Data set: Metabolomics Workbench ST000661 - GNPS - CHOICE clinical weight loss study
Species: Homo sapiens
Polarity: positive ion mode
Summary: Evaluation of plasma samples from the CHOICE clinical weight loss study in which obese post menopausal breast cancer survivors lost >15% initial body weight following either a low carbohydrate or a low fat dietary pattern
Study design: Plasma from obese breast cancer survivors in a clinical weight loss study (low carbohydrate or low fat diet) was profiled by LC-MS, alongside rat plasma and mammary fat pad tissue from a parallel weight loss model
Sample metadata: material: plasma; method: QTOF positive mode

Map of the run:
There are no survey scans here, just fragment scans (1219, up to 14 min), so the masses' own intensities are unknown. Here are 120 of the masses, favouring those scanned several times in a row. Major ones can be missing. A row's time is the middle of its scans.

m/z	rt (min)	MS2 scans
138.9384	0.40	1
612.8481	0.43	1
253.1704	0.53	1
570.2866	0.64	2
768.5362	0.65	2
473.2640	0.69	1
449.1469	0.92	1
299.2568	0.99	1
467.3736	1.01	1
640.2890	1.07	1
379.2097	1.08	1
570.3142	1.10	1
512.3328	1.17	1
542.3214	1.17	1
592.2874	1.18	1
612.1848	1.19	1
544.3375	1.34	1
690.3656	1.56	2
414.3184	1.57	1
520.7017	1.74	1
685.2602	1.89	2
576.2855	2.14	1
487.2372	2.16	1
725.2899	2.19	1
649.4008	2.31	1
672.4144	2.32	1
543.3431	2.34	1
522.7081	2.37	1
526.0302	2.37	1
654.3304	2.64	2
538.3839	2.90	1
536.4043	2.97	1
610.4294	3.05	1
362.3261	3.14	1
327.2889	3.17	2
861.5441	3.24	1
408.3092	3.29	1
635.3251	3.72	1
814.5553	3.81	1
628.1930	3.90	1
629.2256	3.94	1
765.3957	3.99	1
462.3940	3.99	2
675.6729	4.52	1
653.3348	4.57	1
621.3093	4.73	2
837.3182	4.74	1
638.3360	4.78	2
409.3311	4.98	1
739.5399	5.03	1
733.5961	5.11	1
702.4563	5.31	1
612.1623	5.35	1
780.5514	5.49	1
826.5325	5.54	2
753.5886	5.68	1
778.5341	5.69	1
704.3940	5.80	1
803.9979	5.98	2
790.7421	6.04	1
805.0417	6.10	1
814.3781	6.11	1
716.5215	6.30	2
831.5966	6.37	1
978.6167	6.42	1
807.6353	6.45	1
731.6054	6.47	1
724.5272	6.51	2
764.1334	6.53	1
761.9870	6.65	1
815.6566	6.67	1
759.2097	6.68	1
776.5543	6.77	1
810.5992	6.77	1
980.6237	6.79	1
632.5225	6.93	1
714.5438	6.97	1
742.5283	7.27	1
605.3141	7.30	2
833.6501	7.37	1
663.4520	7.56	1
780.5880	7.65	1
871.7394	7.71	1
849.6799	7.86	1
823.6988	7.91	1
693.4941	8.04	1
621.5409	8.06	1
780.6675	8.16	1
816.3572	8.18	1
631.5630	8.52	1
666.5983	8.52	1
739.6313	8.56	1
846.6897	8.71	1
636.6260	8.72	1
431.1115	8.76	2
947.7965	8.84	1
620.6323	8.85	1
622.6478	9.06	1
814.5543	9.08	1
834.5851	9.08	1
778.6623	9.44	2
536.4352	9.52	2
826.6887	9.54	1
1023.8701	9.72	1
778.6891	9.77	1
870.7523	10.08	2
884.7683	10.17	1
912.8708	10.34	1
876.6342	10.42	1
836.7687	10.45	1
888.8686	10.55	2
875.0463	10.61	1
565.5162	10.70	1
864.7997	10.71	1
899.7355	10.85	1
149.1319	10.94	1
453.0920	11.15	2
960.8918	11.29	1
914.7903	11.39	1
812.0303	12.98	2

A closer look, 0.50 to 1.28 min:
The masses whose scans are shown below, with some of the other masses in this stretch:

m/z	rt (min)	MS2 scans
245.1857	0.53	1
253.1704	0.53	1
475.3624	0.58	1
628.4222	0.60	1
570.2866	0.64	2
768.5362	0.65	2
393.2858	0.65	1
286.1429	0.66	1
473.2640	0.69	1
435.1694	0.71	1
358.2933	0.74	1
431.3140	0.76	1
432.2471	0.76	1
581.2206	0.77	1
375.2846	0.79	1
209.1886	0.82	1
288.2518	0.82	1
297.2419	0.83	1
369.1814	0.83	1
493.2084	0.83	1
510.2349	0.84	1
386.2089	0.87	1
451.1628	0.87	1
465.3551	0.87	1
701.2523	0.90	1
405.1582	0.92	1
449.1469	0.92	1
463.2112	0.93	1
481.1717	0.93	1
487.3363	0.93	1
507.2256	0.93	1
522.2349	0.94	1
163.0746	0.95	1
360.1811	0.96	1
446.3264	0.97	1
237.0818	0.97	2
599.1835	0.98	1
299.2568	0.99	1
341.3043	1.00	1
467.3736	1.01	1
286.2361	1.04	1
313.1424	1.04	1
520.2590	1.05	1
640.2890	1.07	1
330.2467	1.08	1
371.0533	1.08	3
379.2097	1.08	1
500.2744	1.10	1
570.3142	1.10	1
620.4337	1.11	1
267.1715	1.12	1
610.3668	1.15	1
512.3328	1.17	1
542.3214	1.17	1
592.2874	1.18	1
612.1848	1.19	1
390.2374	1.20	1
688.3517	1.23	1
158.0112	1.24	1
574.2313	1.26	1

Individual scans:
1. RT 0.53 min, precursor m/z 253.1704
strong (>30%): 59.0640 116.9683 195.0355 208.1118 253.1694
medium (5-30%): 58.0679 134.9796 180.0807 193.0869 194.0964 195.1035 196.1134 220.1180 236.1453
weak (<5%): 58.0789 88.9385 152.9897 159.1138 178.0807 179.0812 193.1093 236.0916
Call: Mass differences fit NH3 to 236.1453. Peaks explained: 208.1118 C15H14N+, 196.1134 C14H14N+, 194.0964 C14H12N+, 180.0807 C13H10N+. Tentative composition C17H21N2+. Some main peaks are unassigned, so the spectrum may be mixed.

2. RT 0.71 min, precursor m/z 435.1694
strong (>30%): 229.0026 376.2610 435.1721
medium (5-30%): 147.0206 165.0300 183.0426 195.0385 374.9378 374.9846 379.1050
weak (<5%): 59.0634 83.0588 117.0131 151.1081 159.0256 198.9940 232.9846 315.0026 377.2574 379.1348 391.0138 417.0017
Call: Tentative composition C19H33O7P2+. This scan alone may not settle the call.

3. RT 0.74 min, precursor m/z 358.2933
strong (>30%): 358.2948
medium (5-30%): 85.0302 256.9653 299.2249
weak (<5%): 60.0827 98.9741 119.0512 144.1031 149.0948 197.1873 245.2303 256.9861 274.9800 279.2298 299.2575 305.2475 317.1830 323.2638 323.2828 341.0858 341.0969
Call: Tentative composition C20H40NO4+. This scan alone may not settle the call.

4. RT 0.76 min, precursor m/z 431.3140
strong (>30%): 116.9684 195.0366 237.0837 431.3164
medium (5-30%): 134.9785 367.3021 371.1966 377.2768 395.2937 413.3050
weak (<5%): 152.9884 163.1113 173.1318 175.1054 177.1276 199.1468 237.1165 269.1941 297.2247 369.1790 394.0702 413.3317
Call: Mass differences fit 2 H2O to 395.2937. Fragment formulas: 413.3050 C27H41O3+, 395.2937 C27H39O2+, 367.3021 C26H39O+. Tentative composition C27H43O4+. Some main peaks are unassigned, so the spectrum may be mixed.

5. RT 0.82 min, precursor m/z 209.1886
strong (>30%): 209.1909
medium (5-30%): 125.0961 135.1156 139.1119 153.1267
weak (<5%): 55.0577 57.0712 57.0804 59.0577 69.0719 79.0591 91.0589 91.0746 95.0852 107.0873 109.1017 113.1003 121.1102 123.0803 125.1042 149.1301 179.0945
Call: Mass differences fit C4H8 to 153.1267. Peaks explained: 153.1267 C10H17O+, 139.1119 C9H15O+, 125.0961 C8H13O+. Tentative composition C14H25O+.

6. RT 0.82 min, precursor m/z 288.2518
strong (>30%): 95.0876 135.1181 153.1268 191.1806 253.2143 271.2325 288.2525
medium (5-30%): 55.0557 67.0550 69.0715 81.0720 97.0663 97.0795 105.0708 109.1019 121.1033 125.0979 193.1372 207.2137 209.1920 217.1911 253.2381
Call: Tentative composition C16H34NO3+. This scan alone may not settle the call.

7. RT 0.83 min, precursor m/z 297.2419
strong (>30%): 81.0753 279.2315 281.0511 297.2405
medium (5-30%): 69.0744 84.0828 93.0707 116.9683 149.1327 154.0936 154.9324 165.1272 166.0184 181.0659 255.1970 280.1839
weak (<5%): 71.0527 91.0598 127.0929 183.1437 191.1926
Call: Mass differences fit H2O to 279.2315, C3H6 to 255.1970. Low-mass fragments fit 149.1327 C11H17+, 93.0707 C7H9+.

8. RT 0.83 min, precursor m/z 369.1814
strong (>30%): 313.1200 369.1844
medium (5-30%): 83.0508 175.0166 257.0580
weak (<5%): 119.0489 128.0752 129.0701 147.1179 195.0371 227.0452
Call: Mass differences fit C4H8 to 313.1200. Ranked ion formulas (unconfirmed): C19H30O5P+ 0.71. If right, neutral C19H29O5P, [M+H]+. If C19H30O5P+: assigned ions: 313.1200 C15H22O5P+, 257.0580 C11H14O5P+, 175.0166 C6H8O4P+.

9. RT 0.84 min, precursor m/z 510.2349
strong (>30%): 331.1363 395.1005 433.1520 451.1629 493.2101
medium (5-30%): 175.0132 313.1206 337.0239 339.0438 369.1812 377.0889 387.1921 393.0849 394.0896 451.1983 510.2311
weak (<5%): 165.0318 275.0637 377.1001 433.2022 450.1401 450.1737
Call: Mass differences fit NH3 to 493.2101, C3H9N to 451.1629. C22H42NO8P2+; most likely C22H38O8P2 as [M+NH4]+. No structure assigned. This scan alone may not settle the call.

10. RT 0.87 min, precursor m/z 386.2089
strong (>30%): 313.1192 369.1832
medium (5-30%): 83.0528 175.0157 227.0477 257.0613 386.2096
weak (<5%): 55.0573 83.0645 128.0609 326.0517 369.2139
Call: Mass differences fit NH3 to 369.1832. Peaks explained: 369.1832 C19H30O5P+, 313.1192 C15H22O5P+, 227.0477 C10H12O4P+, 175.0157 C6H8O4P+. Tentative composition C19H33NO5P+.

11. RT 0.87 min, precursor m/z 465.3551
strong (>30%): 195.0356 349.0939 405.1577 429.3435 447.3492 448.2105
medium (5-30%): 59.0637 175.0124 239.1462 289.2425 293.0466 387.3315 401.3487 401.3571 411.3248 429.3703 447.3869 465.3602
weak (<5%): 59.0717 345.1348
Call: Mass differences fit 3 H2O to 411.3248. Tentative composition C28H49O5+. This scan alone may not settle the call. Some main peaks are unassigned, so the spectrum may be mixed.

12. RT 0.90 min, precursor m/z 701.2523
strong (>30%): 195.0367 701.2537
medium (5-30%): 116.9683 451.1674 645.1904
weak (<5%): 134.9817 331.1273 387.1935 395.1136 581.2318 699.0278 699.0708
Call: Mass differences fit C4H8 to 645.1904. Ranked ion formulas (unconfirmed): C36H40F3N2O7S+ 0.75; C42H36F3N4OS+ 0.25. If right, neutral C36H39F3N2O7S, [M+H]+.

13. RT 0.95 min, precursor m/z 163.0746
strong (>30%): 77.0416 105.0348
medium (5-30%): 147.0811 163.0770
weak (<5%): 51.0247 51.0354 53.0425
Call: Tentative composition C10H11O2+. This scan alone may not settle the call.

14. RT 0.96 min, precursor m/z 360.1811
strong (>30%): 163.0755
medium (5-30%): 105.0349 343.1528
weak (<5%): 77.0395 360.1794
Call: Fragment formulas: 343.1528 C20H23O5+, 163.0755 C10H11O2+. [M+NH4]+ of C20H22O5; a weak lead is Di(propylene glycol) dibenzoate, CC(COCC(C)OC(=O)c1ccccc1)OC(=O)c1ccccc1 or something close to it.
Possible structures for C20H22O5 [M+NH4]+ (probability):
Di(propylene glycol) dibenzoate, CC(COCC(C)OC(=O)c1ccccc1)OC(=O)c1ccccc1 (40%)
3-(3-benzoyloxypropoxy)propyl benzoate, O=C(OCCCOCCCOC(=O)c1ccccc1)c1ccccc1 (8%)
2-(2-benzoyloxypropoxy)propyl benzoate, CC(COC(=O)c1ccccc1)OCC(C)OC(=O)c1ccccc1 (4%)
2-(1-benzoyloxypropan-2-yloxy)propyl benzoate, CC(COC(=O)c1ccccc1)OC(C)COC(=O)c1ccccc1 (3%)
other (45%)

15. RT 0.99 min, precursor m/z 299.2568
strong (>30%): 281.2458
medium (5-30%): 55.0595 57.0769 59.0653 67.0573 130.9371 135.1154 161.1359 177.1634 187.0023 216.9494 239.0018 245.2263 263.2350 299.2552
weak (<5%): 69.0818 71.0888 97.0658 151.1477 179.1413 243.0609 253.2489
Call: Mass differences fit 3 H2O to 245.2263. Composition C18H35O3+; not identified further. This scan alone may not settle the call.

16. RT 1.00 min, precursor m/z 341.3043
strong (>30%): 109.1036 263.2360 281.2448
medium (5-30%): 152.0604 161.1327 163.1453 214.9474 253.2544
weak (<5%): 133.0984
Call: Tentative composition C21H41O3+. This scan alone may not settle the call.

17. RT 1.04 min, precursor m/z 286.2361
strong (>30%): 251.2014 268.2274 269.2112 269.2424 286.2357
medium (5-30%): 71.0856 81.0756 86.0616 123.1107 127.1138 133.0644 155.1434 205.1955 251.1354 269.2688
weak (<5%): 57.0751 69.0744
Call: Mass differences fit NH3 to 269.2112, H2O to 268.2274. Peaks explained: 269.2112 C16H29O3+, 268.2274 C16H30NO2+, 251.2014 C16H27O2+, 205.1955 C15H25+, 155.1434 C10H19O+, 133.0644 C9H9O+. Tentative composition C16H32NO3+.

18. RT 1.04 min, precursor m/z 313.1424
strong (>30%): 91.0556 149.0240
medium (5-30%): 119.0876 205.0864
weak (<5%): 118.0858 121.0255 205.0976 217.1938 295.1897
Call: Likely Benzyl butyl phthalate, CCCCOC(=O)c1ccccc1C(=O)OCc1ccccc1 or a close isomer (C19H20O4, [M+H]+). This scan alone may not settle the call.

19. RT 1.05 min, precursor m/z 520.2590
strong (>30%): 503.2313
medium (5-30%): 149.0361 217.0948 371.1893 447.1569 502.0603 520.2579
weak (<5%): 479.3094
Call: Ranked ion formulas (unconfirmed): C28H39KN3O4+ 0.87. If right, neutral C28H39N3O4, [M+K]+. If C28H39KN3O4+: assigned product ions: 503.2313 C28H36KN2O4+, 371.1893 C23H28KN2+, 217.0948 C7H18KN2O3+, 149.0361 C7H10KO+.

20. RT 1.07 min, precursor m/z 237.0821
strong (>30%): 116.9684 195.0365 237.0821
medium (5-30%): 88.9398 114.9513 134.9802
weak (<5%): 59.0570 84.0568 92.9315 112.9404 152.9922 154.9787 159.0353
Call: Reads as inorganic or metal-containing ion.

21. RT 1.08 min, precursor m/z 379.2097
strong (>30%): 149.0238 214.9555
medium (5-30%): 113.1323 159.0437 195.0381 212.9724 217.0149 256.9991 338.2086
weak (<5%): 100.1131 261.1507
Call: C21H31O6+; most likely C21H30O6 as [M+H]+. No structure assigned. This scan alone may not settle the call.

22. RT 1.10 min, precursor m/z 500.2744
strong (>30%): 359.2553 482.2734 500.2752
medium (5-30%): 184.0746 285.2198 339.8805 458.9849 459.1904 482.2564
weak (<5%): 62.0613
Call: Mass differences fit C2H8NO4P to 359.2553. Composition C25H43NO7P+; not identified further. This scan alone may not settle the call.

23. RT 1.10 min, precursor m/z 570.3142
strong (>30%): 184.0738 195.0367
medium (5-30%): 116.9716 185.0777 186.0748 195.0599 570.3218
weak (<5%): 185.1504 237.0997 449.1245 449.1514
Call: Tentative composition C29H49NO8P+. This scan alone may not settle the call.

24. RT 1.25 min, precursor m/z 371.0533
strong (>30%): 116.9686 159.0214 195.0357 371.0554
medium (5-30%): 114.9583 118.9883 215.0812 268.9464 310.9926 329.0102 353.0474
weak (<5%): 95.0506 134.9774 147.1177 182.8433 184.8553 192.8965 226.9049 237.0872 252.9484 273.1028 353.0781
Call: Reads as metal adduct ion.

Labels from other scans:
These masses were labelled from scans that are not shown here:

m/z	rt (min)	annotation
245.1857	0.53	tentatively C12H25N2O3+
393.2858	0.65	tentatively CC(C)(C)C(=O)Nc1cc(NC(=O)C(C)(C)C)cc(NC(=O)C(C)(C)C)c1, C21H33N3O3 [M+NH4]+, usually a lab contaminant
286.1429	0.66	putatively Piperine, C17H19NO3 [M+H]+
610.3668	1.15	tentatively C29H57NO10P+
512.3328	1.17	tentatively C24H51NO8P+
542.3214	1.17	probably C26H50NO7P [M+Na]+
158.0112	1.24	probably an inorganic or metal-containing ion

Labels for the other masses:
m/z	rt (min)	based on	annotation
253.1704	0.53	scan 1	tentatively C17H21N2+ (the spectrum may be mixed)
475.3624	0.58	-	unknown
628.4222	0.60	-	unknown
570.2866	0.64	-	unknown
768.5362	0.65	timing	probably [2M+NH4]+ of the molecule that gives 393.2858 (C21H33N3O3), usually a lab contaminant
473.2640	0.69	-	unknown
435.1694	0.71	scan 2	tentatively C19H33O7P2+
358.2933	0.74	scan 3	tentatively C20H40NO4+
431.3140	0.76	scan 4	tentatively C27H43O4+ (the spectrum may be mixed)
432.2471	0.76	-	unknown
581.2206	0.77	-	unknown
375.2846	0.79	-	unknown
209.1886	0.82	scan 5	tentatively C14H25O+
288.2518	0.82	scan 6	tentatively C16H34NO3+
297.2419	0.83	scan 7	unknown
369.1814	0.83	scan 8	unknown
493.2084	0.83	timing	probably [M+H]+ of the molecule that gives 510.2349 (C22H38O8P2)
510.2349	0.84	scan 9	probably C22H38O8P2 [M+NH4]+
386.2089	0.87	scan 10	tentatively C19H33NO5P+
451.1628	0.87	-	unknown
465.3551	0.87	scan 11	tentatively C28H49O5+ (the spectrum may be mixed)
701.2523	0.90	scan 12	unknown
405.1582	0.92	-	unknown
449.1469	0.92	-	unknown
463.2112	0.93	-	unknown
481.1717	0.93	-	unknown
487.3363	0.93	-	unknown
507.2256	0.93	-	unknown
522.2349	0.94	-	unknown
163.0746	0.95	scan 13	tentatively C10H11O2+
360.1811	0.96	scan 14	tentatively Di(propylene glycol) dibenzoate or an isomer, C20H22O5 [M+NH4]+, usually a lab contaminant
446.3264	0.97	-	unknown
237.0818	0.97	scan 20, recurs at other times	probably an inorganic or metal-containing ion (perhaps background, or a peak's tail)
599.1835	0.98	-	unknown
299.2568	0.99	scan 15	probably C18H35O3+
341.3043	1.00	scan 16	tentatively C21H41O3+
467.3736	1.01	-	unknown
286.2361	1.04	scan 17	tentatively C16H32NO3+
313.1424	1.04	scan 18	likely Benzyl butyl phthalate or an isomer, C19H20O4 [M+H]+, usually a lab contaminant
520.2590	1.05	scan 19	unknown
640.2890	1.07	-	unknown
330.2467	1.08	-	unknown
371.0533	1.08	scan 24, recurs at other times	probably a metal adduct ion (perhaps background, or a peak's tail)
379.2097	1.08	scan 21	probably C21H30O6 [M+H]+
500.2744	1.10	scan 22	probably C25H43NO7P+
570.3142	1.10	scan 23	tentatively C29H49NO8P+
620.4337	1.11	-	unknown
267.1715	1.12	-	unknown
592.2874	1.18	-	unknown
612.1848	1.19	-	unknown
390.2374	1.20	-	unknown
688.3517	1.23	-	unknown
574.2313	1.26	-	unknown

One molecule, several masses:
- At 0.65 min, 2 masses probably come from one molecule, tentatively CC(C)(C)C(=O)Nc1cc(NC(=O)C(C)(C)C)cc(NC(=O)C(C)(C)C)c1 (C21H33N3O3), usually a lab contaminant: 393.2858 [M+NH4]+ and 768.5362 [2M+NH4]+.
- At 0.84 min, 2 masses probably come from one molecule, C22H38O8P2: 510.2349 [M+NH4]+ and 493.2084 [M+H]+.